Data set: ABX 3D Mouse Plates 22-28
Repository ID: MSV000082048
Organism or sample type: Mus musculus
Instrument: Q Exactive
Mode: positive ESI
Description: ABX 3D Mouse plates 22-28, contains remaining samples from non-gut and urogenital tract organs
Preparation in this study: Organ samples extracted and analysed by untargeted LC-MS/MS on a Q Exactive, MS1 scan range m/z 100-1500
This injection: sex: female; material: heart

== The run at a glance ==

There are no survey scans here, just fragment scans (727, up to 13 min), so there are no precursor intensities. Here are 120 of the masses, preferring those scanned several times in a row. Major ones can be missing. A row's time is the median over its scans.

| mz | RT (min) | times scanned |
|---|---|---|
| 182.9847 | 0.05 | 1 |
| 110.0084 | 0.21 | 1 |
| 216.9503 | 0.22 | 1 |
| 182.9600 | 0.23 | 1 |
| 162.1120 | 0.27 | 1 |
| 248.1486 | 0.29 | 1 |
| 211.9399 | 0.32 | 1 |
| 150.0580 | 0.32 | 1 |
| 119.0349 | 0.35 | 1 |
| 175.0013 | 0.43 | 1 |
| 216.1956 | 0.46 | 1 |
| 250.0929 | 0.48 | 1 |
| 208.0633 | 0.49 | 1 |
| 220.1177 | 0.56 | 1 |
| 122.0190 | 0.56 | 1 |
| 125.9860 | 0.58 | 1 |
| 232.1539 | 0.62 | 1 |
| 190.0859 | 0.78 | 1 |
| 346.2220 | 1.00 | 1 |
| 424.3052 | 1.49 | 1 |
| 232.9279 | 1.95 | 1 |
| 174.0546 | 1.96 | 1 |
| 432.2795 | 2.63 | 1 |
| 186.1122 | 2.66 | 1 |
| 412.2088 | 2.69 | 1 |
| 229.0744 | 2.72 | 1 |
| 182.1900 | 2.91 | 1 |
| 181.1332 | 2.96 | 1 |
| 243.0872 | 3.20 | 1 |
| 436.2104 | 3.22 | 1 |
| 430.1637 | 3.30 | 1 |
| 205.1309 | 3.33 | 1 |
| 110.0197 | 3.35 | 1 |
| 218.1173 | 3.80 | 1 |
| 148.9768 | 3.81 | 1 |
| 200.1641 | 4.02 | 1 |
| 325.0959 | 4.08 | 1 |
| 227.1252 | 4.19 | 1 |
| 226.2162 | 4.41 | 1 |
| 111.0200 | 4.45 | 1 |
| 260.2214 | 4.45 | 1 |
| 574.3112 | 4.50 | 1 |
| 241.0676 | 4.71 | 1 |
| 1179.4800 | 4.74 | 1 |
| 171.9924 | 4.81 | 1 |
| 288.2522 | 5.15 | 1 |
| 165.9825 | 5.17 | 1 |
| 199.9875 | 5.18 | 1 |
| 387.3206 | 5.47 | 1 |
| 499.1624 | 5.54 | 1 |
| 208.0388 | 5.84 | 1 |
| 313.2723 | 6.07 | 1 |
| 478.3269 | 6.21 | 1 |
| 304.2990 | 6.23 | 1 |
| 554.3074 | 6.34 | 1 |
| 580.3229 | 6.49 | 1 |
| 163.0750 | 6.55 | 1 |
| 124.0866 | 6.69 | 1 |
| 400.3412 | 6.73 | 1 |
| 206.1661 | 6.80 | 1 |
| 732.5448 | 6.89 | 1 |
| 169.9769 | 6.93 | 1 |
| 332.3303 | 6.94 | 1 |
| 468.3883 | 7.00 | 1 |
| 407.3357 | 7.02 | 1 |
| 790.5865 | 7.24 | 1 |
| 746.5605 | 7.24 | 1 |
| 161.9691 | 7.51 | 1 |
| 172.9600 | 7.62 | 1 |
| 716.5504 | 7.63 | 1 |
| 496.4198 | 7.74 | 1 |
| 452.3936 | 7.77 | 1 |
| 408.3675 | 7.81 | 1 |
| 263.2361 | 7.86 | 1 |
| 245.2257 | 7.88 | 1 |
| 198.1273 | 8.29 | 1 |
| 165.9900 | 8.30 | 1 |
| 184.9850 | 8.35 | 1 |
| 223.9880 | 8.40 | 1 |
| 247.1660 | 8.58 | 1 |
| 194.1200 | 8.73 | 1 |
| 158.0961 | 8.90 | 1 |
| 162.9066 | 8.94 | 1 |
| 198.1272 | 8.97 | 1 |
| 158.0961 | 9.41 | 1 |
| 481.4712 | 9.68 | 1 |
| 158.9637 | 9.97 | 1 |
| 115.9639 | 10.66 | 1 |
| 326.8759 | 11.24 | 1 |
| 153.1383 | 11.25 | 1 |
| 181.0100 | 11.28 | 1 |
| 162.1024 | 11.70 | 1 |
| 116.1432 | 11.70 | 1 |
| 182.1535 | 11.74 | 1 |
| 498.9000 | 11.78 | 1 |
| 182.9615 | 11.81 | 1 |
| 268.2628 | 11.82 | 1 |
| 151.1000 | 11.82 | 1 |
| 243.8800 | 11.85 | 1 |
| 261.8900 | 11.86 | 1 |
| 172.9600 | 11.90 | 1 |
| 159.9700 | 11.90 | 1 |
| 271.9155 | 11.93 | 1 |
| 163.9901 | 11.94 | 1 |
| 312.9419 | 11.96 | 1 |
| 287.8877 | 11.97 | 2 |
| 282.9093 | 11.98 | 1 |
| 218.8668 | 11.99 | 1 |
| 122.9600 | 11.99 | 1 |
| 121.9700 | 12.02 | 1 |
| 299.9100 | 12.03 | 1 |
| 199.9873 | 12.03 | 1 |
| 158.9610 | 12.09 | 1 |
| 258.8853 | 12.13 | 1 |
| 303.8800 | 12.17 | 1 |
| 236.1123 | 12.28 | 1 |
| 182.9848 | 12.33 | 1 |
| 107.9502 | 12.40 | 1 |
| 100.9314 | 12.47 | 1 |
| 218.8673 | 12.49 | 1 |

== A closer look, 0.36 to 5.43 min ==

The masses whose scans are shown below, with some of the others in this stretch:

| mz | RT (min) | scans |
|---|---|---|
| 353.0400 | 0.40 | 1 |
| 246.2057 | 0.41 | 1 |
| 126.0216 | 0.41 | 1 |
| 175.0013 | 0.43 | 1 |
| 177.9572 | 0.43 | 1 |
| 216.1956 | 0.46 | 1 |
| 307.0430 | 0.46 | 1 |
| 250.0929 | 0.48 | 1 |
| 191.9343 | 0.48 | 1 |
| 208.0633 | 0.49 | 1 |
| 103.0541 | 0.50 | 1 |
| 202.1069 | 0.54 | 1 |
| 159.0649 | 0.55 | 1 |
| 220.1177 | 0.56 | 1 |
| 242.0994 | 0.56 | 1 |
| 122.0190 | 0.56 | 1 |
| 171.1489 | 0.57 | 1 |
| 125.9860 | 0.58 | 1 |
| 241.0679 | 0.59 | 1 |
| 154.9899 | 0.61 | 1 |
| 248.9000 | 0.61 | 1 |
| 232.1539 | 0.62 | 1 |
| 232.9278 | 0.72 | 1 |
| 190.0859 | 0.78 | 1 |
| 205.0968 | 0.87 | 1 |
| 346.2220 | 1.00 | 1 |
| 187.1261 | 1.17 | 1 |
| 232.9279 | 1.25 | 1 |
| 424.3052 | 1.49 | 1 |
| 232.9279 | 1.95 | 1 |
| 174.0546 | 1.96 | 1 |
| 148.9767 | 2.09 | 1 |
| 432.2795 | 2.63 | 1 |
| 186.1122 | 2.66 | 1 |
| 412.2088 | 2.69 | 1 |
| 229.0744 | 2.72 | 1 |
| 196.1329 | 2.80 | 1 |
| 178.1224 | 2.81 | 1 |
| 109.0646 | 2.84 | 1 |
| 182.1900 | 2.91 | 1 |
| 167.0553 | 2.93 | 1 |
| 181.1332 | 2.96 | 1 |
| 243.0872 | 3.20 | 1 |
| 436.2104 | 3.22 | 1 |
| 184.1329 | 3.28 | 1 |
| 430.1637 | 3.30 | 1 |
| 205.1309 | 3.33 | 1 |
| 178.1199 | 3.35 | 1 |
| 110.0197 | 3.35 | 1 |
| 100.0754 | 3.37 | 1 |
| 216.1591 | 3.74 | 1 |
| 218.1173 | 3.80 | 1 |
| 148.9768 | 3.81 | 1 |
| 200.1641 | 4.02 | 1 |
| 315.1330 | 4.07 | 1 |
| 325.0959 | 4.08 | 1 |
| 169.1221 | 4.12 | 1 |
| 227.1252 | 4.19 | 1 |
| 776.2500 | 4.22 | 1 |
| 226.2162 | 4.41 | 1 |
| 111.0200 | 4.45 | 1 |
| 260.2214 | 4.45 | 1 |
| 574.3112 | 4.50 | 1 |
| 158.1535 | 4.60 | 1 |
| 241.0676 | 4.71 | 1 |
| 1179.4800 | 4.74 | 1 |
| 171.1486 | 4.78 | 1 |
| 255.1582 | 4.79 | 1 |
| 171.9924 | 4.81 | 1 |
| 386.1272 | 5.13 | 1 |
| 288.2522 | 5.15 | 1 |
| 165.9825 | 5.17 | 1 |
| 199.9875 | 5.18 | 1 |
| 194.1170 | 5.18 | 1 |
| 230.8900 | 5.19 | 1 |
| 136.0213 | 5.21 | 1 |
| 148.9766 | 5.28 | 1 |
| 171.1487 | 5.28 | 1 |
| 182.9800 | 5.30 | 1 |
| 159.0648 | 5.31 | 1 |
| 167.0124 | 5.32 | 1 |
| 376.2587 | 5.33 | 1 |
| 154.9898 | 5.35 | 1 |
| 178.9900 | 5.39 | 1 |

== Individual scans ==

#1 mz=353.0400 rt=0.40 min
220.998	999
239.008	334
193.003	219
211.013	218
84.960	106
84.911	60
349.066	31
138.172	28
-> Neutral losses: C5H8O4 to 220.998. Formula candidates: C12H14N2NaO7S+ 0.21. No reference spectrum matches.

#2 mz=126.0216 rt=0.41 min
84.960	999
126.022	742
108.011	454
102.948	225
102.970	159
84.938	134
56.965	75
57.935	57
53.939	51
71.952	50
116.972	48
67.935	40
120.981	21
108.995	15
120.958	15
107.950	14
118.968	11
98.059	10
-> C2H7NO3S, seen as [M+H]+; assigned to Taurine, NCCS(=O)(=O)O. Much of the strong signal is not assigned to this ion.

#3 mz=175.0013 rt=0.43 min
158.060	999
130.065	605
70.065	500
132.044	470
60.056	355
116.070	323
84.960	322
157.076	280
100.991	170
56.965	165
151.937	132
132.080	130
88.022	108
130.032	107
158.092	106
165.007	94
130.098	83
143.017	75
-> No formula scored well. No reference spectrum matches.

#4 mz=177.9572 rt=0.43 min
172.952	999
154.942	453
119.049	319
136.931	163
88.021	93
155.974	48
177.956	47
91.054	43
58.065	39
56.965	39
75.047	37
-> Reads as inorganic or metal-containing ion.

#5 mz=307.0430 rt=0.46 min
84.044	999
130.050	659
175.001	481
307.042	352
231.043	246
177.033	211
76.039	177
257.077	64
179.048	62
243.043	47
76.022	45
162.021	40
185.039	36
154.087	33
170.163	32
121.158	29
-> Likely Inosine, O=c1nc[nH]c2c1ncn2C1OC(CO)C(O)C1O (C10H12N4O5, [M+K]+). Another ion of the same compound would help confirm this.
Peak formulas, by exact mass: 76.039 = C2H6NO2+ | 84.044 = C4H6NO+ | 130.050 = C5H8NO3+ (loss of C5H4KN3O2) | 175.001 = C5H4KN4O+ (loss of C5H8O4) | 307.042 = precursor

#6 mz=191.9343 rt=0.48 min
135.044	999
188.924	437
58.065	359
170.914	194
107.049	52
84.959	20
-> Reads as inorganic or metal-containing ion. This scan alone may not settle the call.

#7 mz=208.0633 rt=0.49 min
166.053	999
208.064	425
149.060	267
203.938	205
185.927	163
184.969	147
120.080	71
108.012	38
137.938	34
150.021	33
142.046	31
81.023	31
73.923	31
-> Best ion formula, uncertain: C7H14NO4S+. Another ion of the same compound would help confirm this.
Peak formulas, by exact mass: 166.053 = C5H12NO3S+ (loss of C2H2O) | 208.064 = precursor

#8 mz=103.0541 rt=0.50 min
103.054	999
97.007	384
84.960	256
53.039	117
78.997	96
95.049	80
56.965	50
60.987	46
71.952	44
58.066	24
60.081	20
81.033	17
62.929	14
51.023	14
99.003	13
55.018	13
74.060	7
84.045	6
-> Ion formula C8H7+; adduct and structure open. This scan alone may not settle the call.

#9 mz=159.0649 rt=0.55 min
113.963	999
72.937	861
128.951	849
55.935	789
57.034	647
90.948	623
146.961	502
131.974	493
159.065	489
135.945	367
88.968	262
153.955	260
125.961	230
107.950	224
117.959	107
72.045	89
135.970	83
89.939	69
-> Best ion formula, uncertain: C7H11O4+. This scan alone may not settle the call. Much of the strong signal is not assigned to this ion.

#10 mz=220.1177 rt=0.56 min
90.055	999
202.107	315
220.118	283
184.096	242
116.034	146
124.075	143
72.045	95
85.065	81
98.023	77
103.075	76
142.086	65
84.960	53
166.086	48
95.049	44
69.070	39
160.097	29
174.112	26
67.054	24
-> Level 2: pantothenic acid | C9H17NO5 | [M+H]+ | CC(C)(CO)C(O)C(=O)NCCC(=O)O.
Peak formulas, by exact mass: 67.054 = C5H7+ (loss of C4H11NO5) | 69.070 = C5H9+ (loss of C4H9NO5) | 72.045 = C3H6NO+ (loss of C6H12O4) | 85.065 = C5H9O+ (loss of C4H9NO4) | 90.055 = C3H8NO2+ (loss of C6H10O3) | 95.049 = C6H7O+ | 98.023 = C4H4NO2+ | 103.075 = C5H11O2+ (piece *C(O)C(C)(C)CO) | 116.034 = C4H6NO3+ (piece *C(=O)NCCC(=O)O) | 124.075 = C7H10NO+ | 142.086 = C7H12NO2+ (loss of C2H6O3) | 160.097 = C7H14NO3+ (piece *CNC(=O)C(O)C(C)(C)CO) | 166.086 = C9H12NO2+ (loss of 3 H2O) | 174.112 = C8H16NO3+ (loss of CH2O2) | 184.096 = C9H14NO3+ (loss of 2 H2O) | 202.107 = C9H16NO4+ (loss of H2O) | 220.118 = precursor

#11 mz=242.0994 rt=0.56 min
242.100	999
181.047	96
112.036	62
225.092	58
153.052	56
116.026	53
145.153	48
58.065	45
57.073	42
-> Comes out with scan 10, and together they fit one molecule, C9H17NO5, as [M+H]+ there and [M+Na]+ here. [M+Na]+ of C9H17NO5; best candidate, uncertain: pantothenic acid, CC(C)(CO)C(O)C(=O)NCCC(=O)O.
Candidates for C9H17NO5 [M+Na]+, with the chance of each: pantothenic acid, CC(C)(CO)C(O)C(=O)NCCC(=O)O: 56% | COC(=O)CNC(=O)C(O)C(C)(C)CO: 5% | CCCC(C(=O)O)C(O)C(=O)NCCO (in silico): 3% | other: 36%
Peak formulas, by exact mass: 58.065 = C3H8N+ (loss of C6H9NaO5) | 112.036 = C3H7NNaO2+ (loss of C6H10O3) | 153.052 = C6H10NaO3+ (loss of C3H7NO2) | 181.047 = C7H10NaO4+ (loss of C2H7NO) | 242.100 = precursor

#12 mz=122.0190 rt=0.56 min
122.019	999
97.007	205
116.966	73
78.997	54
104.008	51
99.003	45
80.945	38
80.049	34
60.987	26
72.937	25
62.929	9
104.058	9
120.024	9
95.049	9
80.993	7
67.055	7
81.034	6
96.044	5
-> Neutral losses: H2O to 104.008. No formula scored well. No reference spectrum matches.

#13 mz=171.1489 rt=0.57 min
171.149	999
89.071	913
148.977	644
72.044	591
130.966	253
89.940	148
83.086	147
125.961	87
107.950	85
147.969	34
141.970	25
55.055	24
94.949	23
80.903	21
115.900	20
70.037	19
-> [M+H]+ of C9H18N2O; best candidate, uncertain: 3-Cyclohexyl-1,1-dimethylurea, CN(C)C(=O)NC1CCCCC1.
Candidates for C9H18N2O [M+H]+, with the chance of each: 3-Cyclohexyl-1,1-dimethylurea, CN(C)C(=O)NC1CCCCC1: 59% | other: 41%
Peak formulas, by exact mass: 72.044 = C3H6NO+ (loss of C6H13N) | 83.086 = C6H11+ (loss of C3H8N2O) | 89.071 = C3H9N2O+ (loss of C6H10) | 171.149 = precursor

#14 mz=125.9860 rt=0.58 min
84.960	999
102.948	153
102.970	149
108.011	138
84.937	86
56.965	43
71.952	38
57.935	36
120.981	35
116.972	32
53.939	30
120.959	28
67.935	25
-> Reads as inorganic or metal-containing ion.

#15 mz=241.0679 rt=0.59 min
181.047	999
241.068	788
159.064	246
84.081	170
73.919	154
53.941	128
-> Neutral losses: C2H4O2 to 181.047. No formula scored well. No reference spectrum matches.

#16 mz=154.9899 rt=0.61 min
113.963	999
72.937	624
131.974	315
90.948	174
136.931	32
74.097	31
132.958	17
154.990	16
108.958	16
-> Reads as inorganic or metal-containing ion.

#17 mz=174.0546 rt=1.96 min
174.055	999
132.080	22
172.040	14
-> Ion formula C10H8NO2+; adduct and structure open. This scan alone may not settle the call.

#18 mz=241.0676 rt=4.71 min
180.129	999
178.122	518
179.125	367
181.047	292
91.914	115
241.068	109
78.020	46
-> Ion formula C9H14NaO6+; adduct and structure open. This scan alone may not settle the call. Much of the strong signal is not assigned to this ion.

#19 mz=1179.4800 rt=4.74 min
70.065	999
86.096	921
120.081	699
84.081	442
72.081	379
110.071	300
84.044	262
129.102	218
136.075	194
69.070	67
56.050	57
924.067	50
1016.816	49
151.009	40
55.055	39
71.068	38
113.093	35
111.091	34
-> Fragments with one fitting formula: 136.075 C8H10NO+, 129.102 C6H13N2O+, 120.081 C8H10N+, 110.071 C5H8N3+, 86.096 C5H12N+, 84.081 C5H10N+, 84.044 C4H6NO+, 72.081 C4H10N+, 70.065 C4H8N+, 69.070 C5H9+, 56.050 C3H6N+. Often a marker: 136.075 (tyrosine immonium), 120.081 (phenylalanine immonium), 110.071 (histidine immonium); isomers are possible. No formula scored well. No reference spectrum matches.

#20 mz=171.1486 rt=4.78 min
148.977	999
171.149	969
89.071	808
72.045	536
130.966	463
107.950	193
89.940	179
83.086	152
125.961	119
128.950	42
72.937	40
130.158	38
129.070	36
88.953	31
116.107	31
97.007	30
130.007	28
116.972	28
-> Best ion formula, uncertain: C9H19N2O+.

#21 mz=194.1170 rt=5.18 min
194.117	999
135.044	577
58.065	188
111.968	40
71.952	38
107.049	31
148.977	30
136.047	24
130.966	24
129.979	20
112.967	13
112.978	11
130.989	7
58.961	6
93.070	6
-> [M]+ of C11H16NO2; best candidate, uncertain: (4-carboxyphenyl)methyl-trimethylazanium, C[N+](C)(C)Cc1ccc(C(=O)O)cc1.
Candidates for C11H16NO2 [M]+, with the chance of each: (4-carboxyphenyl)methyl-trimethylazanium, C[N+](C)(C)Cc1ccc(C(=O)O)cc1: 57% | (3-carboxyphenyl)methyl-trimethylazanium, C[N+](C)(C)Cc1cccc(C(=O)O)c1: 6% | other: 37%
Peak formulas, by exact mass: 58.065 = C3H8N+ (loss of C8H8O2) | 107.049 = C7H7O+ (loss of C4H9NO) | 135.044 = C8H7O2+ (loss of C3H9N) | 194.117 = precursor

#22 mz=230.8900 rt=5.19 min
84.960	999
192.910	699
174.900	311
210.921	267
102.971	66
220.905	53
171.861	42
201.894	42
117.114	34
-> Reads as inorganic or metal-containing ion.

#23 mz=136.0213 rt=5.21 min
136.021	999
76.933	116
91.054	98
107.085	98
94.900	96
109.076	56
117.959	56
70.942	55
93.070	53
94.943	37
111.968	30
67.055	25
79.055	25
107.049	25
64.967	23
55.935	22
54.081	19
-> Reads as inorganic or metal-containing ion.

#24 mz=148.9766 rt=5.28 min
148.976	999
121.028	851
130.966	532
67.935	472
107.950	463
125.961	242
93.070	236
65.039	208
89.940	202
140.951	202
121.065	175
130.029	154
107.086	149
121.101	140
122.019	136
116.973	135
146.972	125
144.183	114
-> Reads as inorganic or metal-containing ion.

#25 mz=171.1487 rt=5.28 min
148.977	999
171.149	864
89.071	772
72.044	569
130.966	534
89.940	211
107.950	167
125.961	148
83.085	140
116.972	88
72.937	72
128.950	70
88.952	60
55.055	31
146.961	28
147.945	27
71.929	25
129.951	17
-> Best ion formula, uncertain: C9H19N2O+.

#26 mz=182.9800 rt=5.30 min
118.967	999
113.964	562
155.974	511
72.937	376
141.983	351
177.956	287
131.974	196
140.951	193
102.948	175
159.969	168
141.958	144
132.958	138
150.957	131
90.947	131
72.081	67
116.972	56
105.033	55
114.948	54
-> Reads as inorganic or metal-containing ion.

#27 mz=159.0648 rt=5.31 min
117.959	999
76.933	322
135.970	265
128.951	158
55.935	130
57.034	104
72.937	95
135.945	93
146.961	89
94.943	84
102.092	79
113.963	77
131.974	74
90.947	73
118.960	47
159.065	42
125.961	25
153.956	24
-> Likely formula C7H10O4 ([M+H]+, ion C7H11O4+). Much of the strong signal is not assigned to this ion.

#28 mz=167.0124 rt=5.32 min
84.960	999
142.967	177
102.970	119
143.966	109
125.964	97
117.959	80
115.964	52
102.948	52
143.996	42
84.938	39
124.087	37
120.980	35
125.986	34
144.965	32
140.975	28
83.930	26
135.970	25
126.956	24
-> Reads as inorganic or metal-containing ion.

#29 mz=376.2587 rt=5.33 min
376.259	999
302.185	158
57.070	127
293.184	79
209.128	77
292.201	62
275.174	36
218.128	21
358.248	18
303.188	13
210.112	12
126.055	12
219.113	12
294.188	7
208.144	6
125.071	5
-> Likely CC(C)(C)C(=O)Nc1cc(NC(=O)C(C)(C)C)cc(NC(=O)C(C)(C)C)c1 (C21H33N3O3, [M+H]+).
Candidates for C21H33N3O3 [M+H]+, with the chance of each: CC(C)(C)C(=O)Nc1cc(NC(=O)C(C)(C)C)cc(NC(=O)C(C)(C)C)c1: 75% | other: 25%
Peak formulas, by exact mass: 57.070 = C4H9+ (piece *C(C)(C)C) | 126.055 = C6H8NO2+ | 209.128 = C11H17N2O2+ (loss of C10H17NO) | 210.112 = C11H16NO3+ (loss of C10H18N2) | 218.128 = C12H16N3O+ (loss of C9H18O2) | 219.113 = C12H15N2O2+ (loss of C9H19NO) | 275.174 = C16H23N2O2+ (piece *c1cc(NC(=O)C(C)(C)C)cc(NC(=O)C(C)(C)C)c1) | 292.201 = C16H26N3O2+ (piece *Nc1cc(NC(=O)C(C)(C)C)cc(NC(=O)C(C)(C)C)c1) | 293.184 = C16H25N2O3+ (loss of C5H9N) | 302.185 = C17H24N3O2+ (loss of C4H10O) | 358.248 = C21H32N3O2+ (loss of H2O) | 376.259 = precursor

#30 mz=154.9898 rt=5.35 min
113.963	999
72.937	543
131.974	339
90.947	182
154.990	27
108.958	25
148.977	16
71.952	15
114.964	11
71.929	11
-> Reads as inorganic or metal-containing ion.

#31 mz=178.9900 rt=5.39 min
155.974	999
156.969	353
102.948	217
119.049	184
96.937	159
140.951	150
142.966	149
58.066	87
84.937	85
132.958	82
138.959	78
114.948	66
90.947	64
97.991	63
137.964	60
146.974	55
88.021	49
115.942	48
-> Reads as inorganic or metal-containing ion.

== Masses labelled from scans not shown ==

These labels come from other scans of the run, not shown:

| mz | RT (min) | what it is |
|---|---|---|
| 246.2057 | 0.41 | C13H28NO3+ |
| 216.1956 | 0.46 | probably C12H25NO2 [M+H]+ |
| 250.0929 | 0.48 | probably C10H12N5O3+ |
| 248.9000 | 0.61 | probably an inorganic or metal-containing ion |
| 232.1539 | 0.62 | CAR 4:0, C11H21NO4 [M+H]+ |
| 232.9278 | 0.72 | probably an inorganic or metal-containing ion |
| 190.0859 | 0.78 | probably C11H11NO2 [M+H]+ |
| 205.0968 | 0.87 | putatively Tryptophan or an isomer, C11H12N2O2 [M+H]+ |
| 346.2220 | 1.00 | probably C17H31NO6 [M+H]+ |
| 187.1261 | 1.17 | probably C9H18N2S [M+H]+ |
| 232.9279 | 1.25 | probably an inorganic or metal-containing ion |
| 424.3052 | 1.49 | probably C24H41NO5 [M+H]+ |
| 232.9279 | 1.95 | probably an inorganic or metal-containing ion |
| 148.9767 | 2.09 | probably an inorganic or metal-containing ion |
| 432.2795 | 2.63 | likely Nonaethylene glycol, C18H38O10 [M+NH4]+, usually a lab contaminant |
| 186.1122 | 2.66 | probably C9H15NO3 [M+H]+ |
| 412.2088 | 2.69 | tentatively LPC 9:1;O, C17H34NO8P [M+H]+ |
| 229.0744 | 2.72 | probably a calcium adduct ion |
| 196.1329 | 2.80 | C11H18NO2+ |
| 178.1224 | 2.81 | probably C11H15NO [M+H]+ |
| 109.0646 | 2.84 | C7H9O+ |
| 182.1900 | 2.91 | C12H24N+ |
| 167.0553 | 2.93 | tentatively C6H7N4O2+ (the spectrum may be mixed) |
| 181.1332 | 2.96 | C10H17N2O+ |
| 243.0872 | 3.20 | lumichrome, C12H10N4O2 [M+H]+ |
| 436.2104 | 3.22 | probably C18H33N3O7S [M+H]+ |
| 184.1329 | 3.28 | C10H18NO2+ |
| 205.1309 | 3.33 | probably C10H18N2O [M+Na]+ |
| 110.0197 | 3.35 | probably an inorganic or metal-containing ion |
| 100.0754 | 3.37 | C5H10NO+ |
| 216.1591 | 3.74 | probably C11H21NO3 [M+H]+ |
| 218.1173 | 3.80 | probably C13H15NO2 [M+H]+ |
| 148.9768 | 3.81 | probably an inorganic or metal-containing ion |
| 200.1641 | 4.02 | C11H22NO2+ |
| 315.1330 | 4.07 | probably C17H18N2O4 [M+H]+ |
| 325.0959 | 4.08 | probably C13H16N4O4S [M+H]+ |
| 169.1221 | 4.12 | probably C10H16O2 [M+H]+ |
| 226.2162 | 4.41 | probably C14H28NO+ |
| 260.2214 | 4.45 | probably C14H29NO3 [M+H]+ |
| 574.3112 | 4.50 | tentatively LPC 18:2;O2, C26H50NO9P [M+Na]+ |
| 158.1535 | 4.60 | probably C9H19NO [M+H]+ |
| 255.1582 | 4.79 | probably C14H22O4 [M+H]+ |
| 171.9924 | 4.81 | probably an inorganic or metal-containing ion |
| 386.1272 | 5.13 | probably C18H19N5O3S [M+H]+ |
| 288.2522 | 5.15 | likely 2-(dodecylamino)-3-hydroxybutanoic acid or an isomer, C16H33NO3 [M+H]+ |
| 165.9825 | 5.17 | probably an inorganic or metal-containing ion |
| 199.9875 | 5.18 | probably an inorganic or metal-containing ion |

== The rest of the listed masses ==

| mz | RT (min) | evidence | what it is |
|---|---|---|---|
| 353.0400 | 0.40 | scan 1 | not assigned |
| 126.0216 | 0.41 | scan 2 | likely Taurine, C2H7NO3S [M+H]+ (the spectrum may be mixed) |
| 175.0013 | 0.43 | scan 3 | not assigned |
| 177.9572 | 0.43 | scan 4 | probably an inorganic or metal-containing ion |
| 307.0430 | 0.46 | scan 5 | likely Inosine, C10H12N4O5 [M+K]+ |
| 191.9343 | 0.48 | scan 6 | probably an inorganic or metal-containing ion |
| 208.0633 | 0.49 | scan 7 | tentatively C7H14NO4S+ |
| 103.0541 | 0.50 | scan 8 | probably C8H7+ |
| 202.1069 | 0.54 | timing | probably [M+H-H2O]+ of the molecule that gives 220.1177 (putatively pantothenic acid) |
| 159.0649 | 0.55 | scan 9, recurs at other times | tentatively C7H11O4+ (the spectrum may be mixed) (perhaps background, or a peak's tail) |
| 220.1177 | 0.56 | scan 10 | putatively pantothenic acid, C9H17NO5 [M+H]+ |
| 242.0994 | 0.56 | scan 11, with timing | probably [M+Na]+ of the molecule that gives 220.1177 (putatively pantothenic acid) |
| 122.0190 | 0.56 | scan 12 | not assigned |
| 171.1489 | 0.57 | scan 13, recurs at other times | tentatively 3-Cyclohexyl-1,1-dimethylurea, C9H18N2O [M+H]+ (perhaps background, or a peak's tail) |
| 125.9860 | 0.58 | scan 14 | probably an inorganic or metal-containing ion |
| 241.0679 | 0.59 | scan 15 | not assigned |
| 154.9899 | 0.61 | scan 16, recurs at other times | probably an inorganic or metal-containing ion (perhaps background, or a peak's tail) |
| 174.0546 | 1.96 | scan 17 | probably C10H8NO2+ |
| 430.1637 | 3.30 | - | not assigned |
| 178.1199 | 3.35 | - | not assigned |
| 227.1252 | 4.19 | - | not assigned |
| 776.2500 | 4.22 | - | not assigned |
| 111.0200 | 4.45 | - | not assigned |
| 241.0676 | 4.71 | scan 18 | probably C9H14NaO6+ (the spectrum may be mixed) |
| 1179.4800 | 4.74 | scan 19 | not assigned |
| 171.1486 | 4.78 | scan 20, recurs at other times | tentatively C9H19N2O+ (perhaps background, or a peak's tail) |
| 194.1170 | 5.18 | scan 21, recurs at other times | tentatively (4-carboxyphenyl)methyl-trimethylazanium, C11H16NO2 [M]+, usually a lab contaminant (perhaps background, or a peak's tail) |
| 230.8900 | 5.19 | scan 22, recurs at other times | probably an inorganic or metal-containing ion (perhaps background, or a peak's tail) |
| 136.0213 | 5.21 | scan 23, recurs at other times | probably an inorganic or metal-containing ion (perhaps background, or a peak's tail) |
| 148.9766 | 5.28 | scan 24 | probably an inorganic or metal-containing ion |
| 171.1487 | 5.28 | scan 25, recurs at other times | tentatively C9H19N2O+ (perhaps background, or a peak's tail) |
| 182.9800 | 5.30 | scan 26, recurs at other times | probably an inorganic or metal-containing ion (perhaps background, or a peak's tail) |
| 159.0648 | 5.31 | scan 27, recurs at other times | probably C7H10O4 [M+H]+ (the spectrum may be mixed) (perhaps background, or a peak's tail) |
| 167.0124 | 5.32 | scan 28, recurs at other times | probably an inorganic or metal-containing ion (perhaps background, or a peak's tail) |
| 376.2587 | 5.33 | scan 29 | likely CC(C)(C)C(=O)Nc1cc(NC(=O)C(C)(C)C)cc(NC(=O)C(C)(C)C)c1, C21H33N3O3 [M+H]+, usually a lab contaminant |
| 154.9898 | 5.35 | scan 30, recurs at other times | probably an inorganic or metal-containing ion (perhaps background, or a peak's tail) |
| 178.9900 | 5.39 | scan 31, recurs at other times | probably an inorganic or metal-containing ion (perhaps background, or a peak's tail) |

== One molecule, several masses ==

- At 0.56 min, 3 masses probably come from one molecule, putatively pantothenic acid (C9H17NO5): 220.1177 [M+H]+, 242.0994 [M+Na]+ and 202.1069 [M+H-H2O]+.